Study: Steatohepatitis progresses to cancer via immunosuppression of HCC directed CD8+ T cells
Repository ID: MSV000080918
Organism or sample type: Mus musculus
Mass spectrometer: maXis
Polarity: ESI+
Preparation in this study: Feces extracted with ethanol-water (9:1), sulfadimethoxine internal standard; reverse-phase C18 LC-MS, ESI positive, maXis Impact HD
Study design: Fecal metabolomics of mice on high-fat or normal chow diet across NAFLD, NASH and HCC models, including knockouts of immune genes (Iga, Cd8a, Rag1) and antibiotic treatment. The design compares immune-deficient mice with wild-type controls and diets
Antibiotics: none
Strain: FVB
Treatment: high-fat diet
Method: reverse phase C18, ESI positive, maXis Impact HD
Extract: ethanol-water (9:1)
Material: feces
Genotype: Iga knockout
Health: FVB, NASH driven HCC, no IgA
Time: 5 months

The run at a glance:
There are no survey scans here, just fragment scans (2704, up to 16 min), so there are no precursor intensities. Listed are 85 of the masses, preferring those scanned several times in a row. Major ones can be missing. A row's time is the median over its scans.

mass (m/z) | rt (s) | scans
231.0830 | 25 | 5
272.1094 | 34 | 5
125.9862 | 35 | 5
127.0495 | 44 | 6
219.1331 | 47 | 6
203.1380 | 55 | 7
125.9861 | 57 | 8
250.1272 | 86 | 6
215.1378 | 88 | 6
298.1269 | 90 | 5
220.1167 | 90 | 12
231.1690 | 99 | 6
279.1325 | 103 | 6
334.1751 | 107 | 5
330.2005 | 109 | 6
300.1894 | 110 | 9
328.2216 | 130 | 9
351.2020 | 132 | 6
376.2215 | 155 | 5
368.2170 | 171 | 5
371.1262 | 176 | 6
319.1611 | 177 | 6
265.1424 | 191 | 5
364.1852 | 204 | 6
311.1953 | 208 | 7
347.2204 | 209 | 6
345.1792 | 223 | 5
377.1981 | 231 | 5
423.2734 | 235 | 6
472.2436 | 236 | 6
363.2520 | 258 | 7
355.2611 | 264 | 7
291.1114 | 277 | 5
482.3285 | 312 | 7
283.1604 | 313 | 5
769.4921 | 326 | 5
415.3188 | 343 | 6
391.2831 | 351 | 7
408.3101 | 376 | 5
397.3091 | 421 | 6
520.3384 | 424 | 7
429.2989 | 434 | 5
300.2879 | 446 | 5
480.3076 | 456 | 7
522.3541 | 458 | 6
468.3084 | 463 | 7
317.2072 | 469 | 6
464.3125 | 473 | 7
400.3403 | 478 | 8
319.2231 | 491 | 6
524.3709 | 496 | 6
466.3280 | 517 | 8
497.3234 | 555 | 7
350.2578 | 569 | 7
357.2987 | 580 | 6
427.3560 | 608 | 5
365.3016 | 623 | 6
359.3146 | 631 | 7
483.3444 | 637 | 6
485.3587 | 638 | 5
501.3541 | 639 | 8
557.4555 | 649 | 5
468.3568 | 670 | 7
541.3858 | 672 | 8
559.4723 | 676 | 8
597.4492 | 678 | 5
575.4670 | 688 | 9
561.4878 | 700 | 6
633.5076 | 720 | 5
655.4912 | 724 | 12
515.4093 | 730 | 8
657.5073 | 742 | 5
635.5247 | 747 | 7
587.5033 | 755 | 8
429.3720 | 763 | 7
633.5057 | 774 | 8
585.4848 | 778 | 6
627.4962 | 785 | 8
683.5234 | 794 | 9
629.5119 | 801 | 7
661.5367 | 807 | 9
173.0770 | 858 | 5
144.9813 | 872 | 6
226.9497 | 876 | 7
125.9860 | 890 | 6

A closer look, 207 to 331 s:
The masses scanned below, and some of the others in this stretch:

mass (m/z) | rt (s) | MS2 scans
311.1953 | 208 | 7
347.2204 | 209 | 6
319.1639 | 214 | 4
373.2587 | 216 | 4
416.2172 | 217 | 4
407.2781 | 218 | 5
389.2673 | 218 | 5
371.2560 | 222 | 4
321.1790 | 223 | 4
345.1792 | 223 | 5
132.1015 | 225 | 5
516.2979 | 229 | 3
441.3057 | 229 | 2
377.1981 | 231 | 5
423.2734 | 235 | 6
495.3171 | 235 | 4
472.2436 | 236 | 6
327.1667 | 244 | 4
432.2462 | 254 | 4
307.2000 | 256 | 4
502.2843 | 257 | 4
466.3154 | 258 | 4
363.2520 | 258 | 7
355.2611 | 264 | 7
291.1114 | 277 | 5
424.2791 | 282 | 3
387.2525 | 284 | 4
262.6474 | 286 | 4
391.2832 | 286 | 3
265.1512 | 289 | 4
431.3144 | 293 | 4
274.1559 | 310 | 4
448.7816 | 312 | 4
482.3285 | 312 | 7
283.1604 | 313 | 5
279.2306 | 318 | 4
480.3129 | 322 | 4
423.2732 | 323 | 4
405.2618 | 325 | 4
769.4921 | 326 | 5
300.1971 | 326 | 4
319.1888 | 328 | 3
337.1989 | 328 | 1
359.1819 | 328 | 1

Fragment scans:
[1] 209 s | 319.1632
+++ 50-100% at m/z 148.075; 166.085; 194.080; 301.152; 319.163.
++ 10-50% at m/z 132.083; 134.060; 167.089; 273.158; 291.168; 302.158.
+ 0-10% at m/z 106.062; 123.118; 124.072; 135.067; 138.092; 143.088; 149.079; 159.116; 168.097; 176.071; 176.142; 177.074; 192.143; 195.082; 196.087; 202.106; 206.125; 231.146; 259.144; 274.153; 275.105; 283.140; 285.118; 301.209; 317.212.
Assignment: C17H23N2O4+; most likely C17H22N2O4 as [M+H]+. No structure assigned.
Peaks: m/z 319.163 C17H23N2O4+ precursor; m/z 301.152 C17H21N2O3+; m/z 291.168 C16H23N2O3+; m/z 273.158 C16H21N2O2+; m/z 259.144 C15H19N2O2+; m/z 202.106 C9H16NO4+; m/z 194.080 C10H12NO3+; m/z 176.071 C10H10NO2+; m/z 166.085 C9H12NO2+; m/z 148.075 C9H10NO+; m/z 134.060 C8H8NO+

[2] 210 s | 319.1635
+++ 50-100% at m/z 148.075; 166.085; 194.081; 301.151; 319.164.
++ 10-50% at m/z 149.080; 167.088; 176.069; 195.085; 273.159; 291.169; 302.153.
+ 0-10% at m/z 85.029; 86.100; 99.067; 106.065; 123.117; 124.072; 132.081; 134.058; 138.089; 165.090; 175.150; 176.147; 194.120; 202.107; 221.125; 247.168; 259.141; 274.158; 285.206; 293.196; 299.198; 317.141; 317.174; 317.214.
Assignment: C17H23N2O4+; most likely C17H22N2O4 as [M+H]+. No structure assigned.
Peaks: m/z 319.164 C17H23N2O4+ precursor; m/z 291.169 C16H23N2O3+; m/z 273.159 C16H21N2O2+; m/z 202.107 C9H16NO4+; m/z 194.081 C10H12NO3+; m/z 176.069 C10H10NO2+; m/z 166.085 C9H12NO2+; m/z 148.075 C9H10NO+; m/z 134.058 C8H8NO+; m/z 132.081 C9H10N+

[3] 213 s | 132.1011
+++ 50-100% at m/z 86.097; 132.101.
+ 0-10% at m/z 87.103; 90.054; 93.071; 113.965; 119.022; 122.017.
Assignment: C6H14NO2+; most likely C6H13NO2 as [M+H]+. No structure assigned.
Peaks: m/z 132.101 C6H14NO2+ precursor; m/z 90.054 C3H8NO2+; m/z 86.097 C5H12N+
Chance of each structure for C6H13NO2 [M+H]+: Leucine, CC(C)CC(N)C(=O)O, p=49%; 2-(propylamino)propanoic acid, CCCNC(C)C(=O)O, p=4%; 2-(propan-2-ylamino)propanoic acid, CC(C)NC(C)C(=O)O, p=4%; something else, p=43%

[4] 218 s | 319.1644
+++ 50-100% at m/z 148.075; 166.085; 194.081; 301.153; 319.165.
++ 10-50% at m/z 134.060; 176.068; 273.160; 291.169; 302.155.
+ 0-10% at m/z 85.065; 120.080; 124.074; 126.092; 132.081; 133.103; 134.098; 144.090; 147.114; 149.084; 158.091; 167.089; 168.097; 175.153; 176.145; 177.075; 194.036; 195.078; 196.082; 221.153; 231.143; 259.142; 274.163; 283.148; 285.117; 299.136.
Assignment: C17H23N2O4+; most likely C17H22N2O4 as [M+H]+. No structure assigned.
Peaks: m/z 319.165 C17H23N2O4+ precursor; m/z 301.153 C17H21N2O3+; m/z 291.169 C16H23N2O3+; m/z 273.160 C16H21N2O2+; m/z 221.153 C14H21O2+; m/z 194.081 C10H12NO3+; m/z 166.085 C9H12NO2+; m/z 148.075 C9H10NO+; m/z 134.060 C8H8NO+; m/z 132.081 C9H10N+; m/z 126.092 C7H12NO+

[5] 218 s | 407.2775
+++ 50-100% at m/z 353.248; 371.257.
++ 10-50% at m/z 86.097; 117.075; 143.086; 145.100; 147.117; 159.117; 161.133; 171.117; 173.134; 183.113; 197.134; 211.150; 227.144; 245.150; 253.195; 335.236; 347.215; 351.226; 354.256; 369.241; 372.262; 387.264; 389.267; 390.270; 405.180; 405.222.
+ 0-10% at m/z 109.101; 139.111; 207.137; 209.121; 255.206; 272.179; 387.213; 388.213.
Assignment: Formula only (level 4): ion C24H39O5+; adduct uncertain.
Peaks: m/z 389.267 C24H37O4+; m/z 371.257 C24H35O3+; m/z 354.256 C24H34O2+•; m/z 353.248 C24H33O2+; m/z 335.236 C24H31O+; m/z 207.137 C13H19O2+; m/z 171.117 C13H15+; m/z 159.117 C12H15+; m/z 147.117 C11H15+; m/z 145.100 C11H13+; m/z 143.086 C11H11+; m/z 139.111 C9H15O+; m/z 109.101 C8H13+

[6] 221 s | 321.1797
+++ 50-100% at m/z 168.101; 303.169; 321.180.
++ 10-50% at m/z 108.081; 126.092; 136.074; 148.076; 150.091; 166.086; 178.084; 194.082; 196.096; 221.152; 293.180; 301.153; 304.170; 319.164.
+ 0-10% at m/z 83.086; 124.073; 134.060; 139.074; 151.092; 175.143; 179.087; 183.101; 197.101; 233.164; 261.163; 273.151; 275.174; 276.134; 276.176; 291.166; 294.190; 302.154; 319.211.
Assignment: C17H25N2O4+; most likely C17H24N2O4 as [M+H]+. No structure assigned.
Peaks: m/z 321.180 C17H25N2O4+ precursor; m/z 303.169 C17H23N2O3+; m/z 275.174 C16H23N2O2+; m/z 233.164 C14H21N2O+; m/z 221.152 C14H21O2+; m/z 196.096 C10H14NO3+; m/z 183.101 C10H15O3+; m/z 178.084 C10H12NO2+; m/z 175.143 C8H19N2O2+; m/z 168.101 C9H14NO2+; m/z 166.086 C9H12NO2+; m/z 150.091 C9H12NO+; m/z 148.076 C9H10NO+; m/z 139.074 C8H11O2+; m/z 134.060 C8H8NO+; m/z 126.092 C7H12NO+; m/z 108.081 C7H10N+; m/z 83.086 C6H11+

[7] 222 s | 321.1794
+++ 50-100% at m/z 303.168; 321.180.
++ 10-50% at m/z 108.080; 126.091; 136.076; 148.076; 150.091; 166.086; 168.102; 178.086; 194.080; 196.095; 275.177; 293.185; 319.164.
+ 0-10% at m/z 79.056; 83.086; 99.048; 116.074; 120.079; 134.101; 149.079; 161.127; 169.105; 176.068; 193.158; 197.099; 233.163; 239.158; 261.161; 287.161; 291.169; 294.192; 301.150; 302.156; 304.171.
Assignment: C17H25N2O4+; most likely C17H24N2O4 as [M+H]+. No structure assigned.
Peaks: m/z 321.180 C17H25N2O4+ precursor; m/z 303.168 C17H23N2O3+; m/z 293.185 C16H25N2O3+; m/z 291.169 C16H23N2O3+; m/z 261.161 C15H21N2O2+; m/z 233.163 C14H21N2O+; m/z 196.095 C10H14NO3+; m/z 194.080 C10H12NO3+; m/z 193.158 C13H21O+; m/z 178.086 C10H12NO2+; m/z 168.102 C9H14NO2+; m/z 166.086 C9H12NO2+; m/z 161.127 C7H17N2O2+; m/z 150.091 C9H12NO+; m/z 149.079 C6H13O4+; m/z 148.076 C9H10NO+; m/z 136.076 C8H10NO+; m/z 126.091 C7H12NO+; m/z 108.080 C7H10N+; m/z 83.086 C6H11+

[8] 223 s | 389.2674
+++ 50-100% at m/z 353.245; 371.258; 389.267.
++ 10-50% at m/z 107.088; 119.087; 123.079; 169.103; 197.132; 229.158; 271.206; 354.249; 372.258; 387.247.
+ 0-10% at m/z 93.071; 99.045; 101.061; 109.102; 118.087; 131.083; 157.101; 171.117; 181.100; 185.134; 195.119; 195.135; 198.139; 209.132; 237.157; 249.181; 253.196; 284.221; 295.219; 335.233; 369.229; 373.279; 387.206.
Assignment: The ion is C24H37O4+. Likely class: Steroids and steroid derivatives.
Peaks: m/z 389.267 C24H37O4+ precursor; m/z 371.258 C24H35O3+; m/z 353.245 C24H33O2+; m/z 271.206 C19H27O+; m/z 253.196 C19H25+; m/z 229.158 C16H21O+; m/z 209.132 C16H17+; m/z 197.132 C15H17+; m/z 181.100 C14H13+; m/z 171.117 C13H15+; m/z 157.101 C12H13+; m/z 123.079 C8H11O+
Chance of each structure for C24H36O4 [M+H]+: 3,12-Diketocholanic acid, CC(CCC(=O)O)C1CCC2C3CCC4CC(=O)CCC4(C)C3CC(=O)C12C, p=24%; 3,11-Dioxo-5beta-cholan-24-oic Acid, CC(CCC(=O)O)C1CCC2C3CCC4CC(=O)CCC4(C)C3C(=O)CC12C, p=4%; 7,12-Dioxo-5beta-cholan-24-oic acid, CC(CCC(=O)O)C1CCC2C3C(=O)CC4CCCCC4(C)C3CC(=O)C12C, p=4%; something else, p=68%

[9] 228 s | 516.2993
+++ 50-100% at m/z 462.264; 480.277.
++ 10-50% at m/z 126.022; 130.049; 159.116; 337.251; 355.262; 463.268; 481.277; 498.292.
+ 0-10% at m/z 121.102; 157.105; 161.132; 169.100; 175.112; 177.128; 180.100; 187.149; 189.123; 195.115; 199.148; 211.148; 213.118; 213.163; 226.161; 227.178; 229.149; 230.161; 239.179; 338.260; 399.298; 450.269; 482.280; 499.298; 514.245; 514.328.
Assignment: Formula C26H45NO7S, ion [M+H]+. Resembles taurohyocholic acid (CC(CCC(=O)NCCS(=O)(=O)O)C1CCC2C3C(O)C(O)C4CC(O)CCC4(C)C3CCC12C) but not peak for peak; possibly an isomer.
Peaks: m/z 480.277 C26H42NO5S+; m/z 462.264 C26H40NO4S+; m/z 450.269 C25H40NO4S+; m/z 355.262 C24H35O2+; m/z 337.251 C24H33O+; m/z 126.022 C2H8NO3S+

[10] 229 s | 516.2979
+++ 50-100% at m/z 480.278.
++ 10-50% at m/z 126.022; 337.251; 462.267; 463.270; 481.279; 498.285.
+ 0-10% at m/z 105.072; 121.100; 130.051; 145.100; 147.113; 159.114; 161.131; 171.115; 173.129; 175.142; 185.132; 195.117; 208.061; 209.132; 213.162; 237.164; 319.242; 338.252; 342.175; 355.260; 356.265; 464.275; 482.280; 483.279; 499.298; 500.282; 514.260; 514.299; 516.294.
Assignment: Formula C26H45NO7S, ion [M+H]+. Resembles taurohyocholic acid (C(CNC(=O)CCC(C)C1CCC2C3C(O)C(O)C4CC(O)CCC4(C)C3CCC12C)S(=O)(=O)O) but not peak for peak; possibly an isomer.
Peaks: m/z 516.294 C26H46NO7S+ precursor; m/z 498.285 C26H44NO6S+; m/z 480.278 C26H42NO5S+; m/z 462.267 C26H40NO4S+; m/z 355.260 C24H35O2+; m/z 337.251 C24H33O+; m/z 319.242 C24H31+; m/z 126.022 C2H8NO3S+

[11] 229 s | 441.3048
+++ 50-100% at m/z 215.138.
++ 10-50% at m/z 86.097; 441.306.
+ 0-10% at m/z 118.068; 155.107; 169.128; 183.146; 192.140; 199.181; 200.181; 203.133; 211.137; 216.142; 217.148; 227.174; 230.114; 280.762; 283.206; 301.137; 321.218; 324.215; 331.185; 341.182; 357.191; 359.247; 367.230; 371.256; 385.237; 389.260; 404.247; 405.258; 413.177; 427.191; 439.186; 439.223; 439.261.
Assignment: C22H41N4O5+; most likely C22H40N4O5 as [M+H]+. No structure assigned.
Peaks: m/z 441.306 C22H41N4O5+ precursor; m/z 215.138 C10H19N2O3+; m/z 86.097 C5H12N+
Chance of each structure for C22H40N4O5 [M+H]+: CC(C)CC(N)C(=O)NC(CC(C)C)C(=O)N1CCCC1C(=O)NC(C(=O)O)C(C)C (in silico), p=5%; CCC(C)C(NC(=O)C(N)CC(C)C)C(=O)N1CCCC1C(=O)NC(C(=O)O)C(C)C (in silico), p=3%; CCC(C)C(N)C(=O)NC(CC(C)C)C(=O)N1CCCC1C(=O)NC(C(=O)O)C(C)C (in silico), p=3%; something else, p=89%

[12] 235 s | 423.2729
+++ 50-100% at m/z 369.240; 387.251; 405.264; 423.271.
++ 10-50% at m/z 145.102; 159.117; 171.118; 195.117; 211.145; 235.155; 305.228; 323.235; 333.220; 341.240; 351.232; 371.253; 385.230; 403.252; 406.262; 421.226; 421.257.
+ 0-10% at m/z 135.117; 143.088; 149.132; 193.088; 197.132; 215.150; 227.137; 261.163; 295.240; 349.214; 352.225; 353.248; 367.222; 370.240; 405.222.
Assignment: C24H39O6+; most likely C24H38O6 as [M+H]+. No structure assigned.
Peaks: m/z 423.271 C24H39O6+ precursor; m/z 405.264 C24H37O5+; m/z 387.251 C24H35O4+; m/z 369.240 C24H33O3+; m/z 351.232 C24H31O2+; m/z 333.220 C24H29O+; m/z 323.235 C23H31O+; m/z 295.240 C22H31+; m/z 235.155 C11H23O5+; m/z 197.132 C15H17+; m/z 195.117 C15H15+; m/z 159.117 C12H15+; m/z 149.132 C11H17+; m/z 135.117 C10H15+
Chance of each structure for C24H38O6 [M+H]+: CC(CCC(=O)O)C1CCC2C3C(O)CC4CC(O)CCC4(C)C3C(=O)C(O)C12C, p=12%; something else, p=88%

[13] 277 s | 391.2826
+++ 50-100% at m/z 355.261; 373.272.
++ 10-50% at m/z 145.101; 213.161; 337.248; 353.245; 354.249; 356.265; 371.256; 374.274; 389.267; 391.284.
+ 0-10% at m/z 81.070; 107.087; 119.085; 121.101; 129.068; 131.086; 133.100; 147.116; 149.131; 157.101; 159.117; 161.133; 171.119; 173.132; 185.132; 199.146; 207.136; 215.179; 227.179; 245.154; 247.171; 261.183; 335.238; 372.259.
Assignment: The ion is C24H39O4+.
Peaks: m/z 391.284 C24H39O4+ precursor; m/z 373.272 C24H37O3+; m/z 355.261 C24H35O2+; m/z 261.183 C17H25O2+; m/z 245.154 C16H21O2+; m/z 207.136 C13H19O2+; m/z 199.146 C15H19+; m/z 185.132 C14H17+; m/z 173.132 C13H17+; m/z 161.133 C12H17+; m/z 159.117 C12H15+; m/z 157.101 C12H13+; m/z 149.131 C11H17+; m/z 147.116 C11H15+; m/z 145.101 C11H13+; m/z 133.100 C10H13+; m/z 131.086 C10H11+; m/z 119.085 C9H11+

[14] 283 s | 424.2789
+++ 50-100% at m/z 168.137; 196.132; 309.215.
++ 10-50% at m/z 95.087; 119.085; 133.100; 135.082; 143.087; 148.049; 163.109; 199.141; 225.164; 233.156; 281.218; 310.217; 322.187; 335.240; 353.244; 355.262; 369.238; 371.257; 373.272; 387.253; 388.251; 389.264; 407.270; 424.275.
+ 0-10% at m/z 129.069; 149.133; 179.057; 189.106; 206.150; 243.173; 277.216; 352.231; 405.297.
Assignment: C22H38N3O5+; most likely C22H37N3O5 as [M+H]+. No structure assigned.
Peaks: m/z 424.275 C22H38N3O5+ precursor; m/z 389.264 C22H35N3O3+•; m/z 387.253 C22H33N3O3+•; m/z 371.257 C22H33N3O2+•; m/z 369.238 C19H33N2O5+; m/z 353.244 C19H33N2O4+; m/z 322.187 C17H26N2O4+•; m/z 309.215 C17H29N2O3+; m/z 277.216 C18H29O2+; m/z 243.173 C17H23O+; m/z 225.164 C17H21+; m/z 206.150 C8H20N3O3+; m/z 196.132 C11H18NO2+; m/z 168.137 C10H18NO+; m/z 163.109 C9H13N3+•; m/z 149.133 C11H17+; m/z 148.049 C7H6N3O+; m/z 133.100 C10H13+; m/z 129.069 C10H9+; m/z 119.085 C9H11+

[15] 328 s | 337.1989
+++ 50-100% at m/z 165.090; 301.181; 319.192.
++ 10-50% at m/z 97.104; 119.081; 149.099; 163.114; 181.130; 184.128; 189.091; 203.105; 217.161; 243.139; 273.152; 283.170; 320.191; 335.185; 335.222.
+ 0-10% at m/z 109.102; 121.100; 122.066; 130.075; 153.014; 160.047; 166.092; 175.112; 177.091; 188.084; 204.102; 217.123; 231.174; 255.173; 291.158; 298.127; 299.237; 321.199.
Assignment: Tentative composition C19H29O5+.

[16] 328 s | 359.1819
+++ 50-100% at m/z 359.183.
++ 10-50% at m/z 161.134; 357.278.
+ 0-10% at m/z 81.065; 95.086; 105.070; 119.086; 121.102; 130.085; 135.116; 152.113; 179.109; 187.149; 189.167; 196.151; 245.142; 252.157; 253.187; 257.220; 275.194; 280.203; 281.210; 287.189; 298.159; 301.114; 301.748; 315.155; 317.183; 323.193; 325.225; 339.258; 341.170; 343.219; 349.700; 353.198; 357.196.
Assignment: Tentative composition C19H28NaO5+. This ion alone may not settle the call.

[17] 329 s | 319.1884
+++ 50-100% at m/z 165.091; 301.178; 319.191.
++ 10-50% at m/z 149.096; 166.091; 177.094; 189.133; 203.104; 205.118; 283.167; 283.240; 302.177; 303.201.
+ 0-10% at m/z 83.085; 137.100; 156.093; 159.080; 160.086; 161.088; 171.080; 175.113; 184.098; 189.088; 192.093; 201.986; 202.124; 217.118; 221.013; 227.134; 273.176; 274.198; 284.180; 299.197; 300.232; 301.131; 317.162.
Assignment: C19H27O4+; most likely C19H26O4 as [M+H]+. No structure assigned.
Peaks: m/z 319.191 C19H27O4+ precursor; m/z 301.178 C19H25O3+; m/z 283.167 C19H23O2+; m/z 171.080 C12H11O+; m/z 165.091 C10H13O2+; m/z 159.080 C11H11O+; m/z 149.096 C10H13O+; m/z 83.085 C6H11+

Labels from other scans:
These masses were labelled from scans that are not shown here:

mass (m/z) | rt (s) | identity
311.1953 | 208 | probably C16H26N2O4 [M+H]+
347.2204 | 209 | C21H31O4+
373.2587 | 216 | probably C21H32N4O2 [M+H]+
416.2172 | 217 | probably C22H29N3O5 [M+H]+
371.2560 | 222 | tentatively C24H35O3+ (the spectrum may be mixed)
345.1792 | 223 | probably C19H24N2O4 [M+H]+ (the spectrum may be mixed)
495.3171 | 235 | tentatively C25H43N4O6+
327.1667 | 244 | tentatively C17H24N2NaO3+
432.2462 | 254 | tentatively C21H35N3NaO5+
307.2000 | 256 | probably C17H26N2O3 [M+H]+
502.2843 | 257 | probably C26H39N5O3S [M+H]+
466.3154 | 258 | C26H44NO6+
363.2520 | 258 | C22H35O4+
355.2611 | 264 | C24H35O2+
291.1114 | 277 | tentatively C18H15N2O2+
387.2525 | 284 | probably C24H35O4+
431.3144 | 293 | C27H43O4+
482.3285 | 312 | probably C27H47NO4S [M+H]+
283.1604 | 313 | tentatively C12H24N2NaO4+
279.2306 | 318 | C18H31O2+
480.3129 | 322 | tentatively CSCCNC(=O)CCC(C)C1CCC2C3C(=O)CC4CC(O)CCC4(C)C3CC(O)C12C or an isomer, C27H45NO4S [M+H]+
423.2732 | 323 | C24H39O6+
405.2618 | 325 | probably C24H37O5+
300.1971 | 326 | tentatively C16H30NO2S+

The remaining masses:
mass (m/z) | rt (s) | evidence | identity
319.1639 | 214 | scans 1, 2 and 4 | probably C17H22N2O4 [M+H]+
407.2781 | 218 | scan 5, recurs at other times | C24H39O5+ (perhaps background, or a peak's tail)
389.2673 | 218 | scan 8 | C24H37O4+
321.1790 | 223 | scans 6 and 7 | probably C17H24N2O4 [M+H]+
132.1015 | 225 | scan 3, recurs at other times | probably C6H13NO2 [M+H]+ (perhaps background, or a peak's tail)
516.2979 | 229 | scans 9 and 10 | tentatively taurohyocholic acid or an isomer, C26H45NO7S [M+H]+
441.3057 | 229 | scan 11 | probably C22H40N4O5 [M+H]+
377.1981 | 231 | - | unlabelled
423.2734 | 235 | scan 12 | probably C24H38O6 [M+H]+
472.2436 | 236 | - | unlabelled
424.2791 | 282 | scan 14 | probably C22H37N3O5 [M+H]+
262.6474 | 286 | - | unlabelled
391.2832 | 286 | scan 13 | C24H39O4+
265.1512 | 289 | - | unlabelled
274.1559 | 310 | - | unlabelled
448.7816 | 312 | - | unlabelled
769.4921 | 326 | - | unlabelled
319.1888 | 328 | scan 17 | probably C19H26O4 [M+H]+
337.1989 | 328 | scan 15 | tentatively C19H29O5+
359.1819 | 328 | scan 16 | tentatively C19H28NaO5+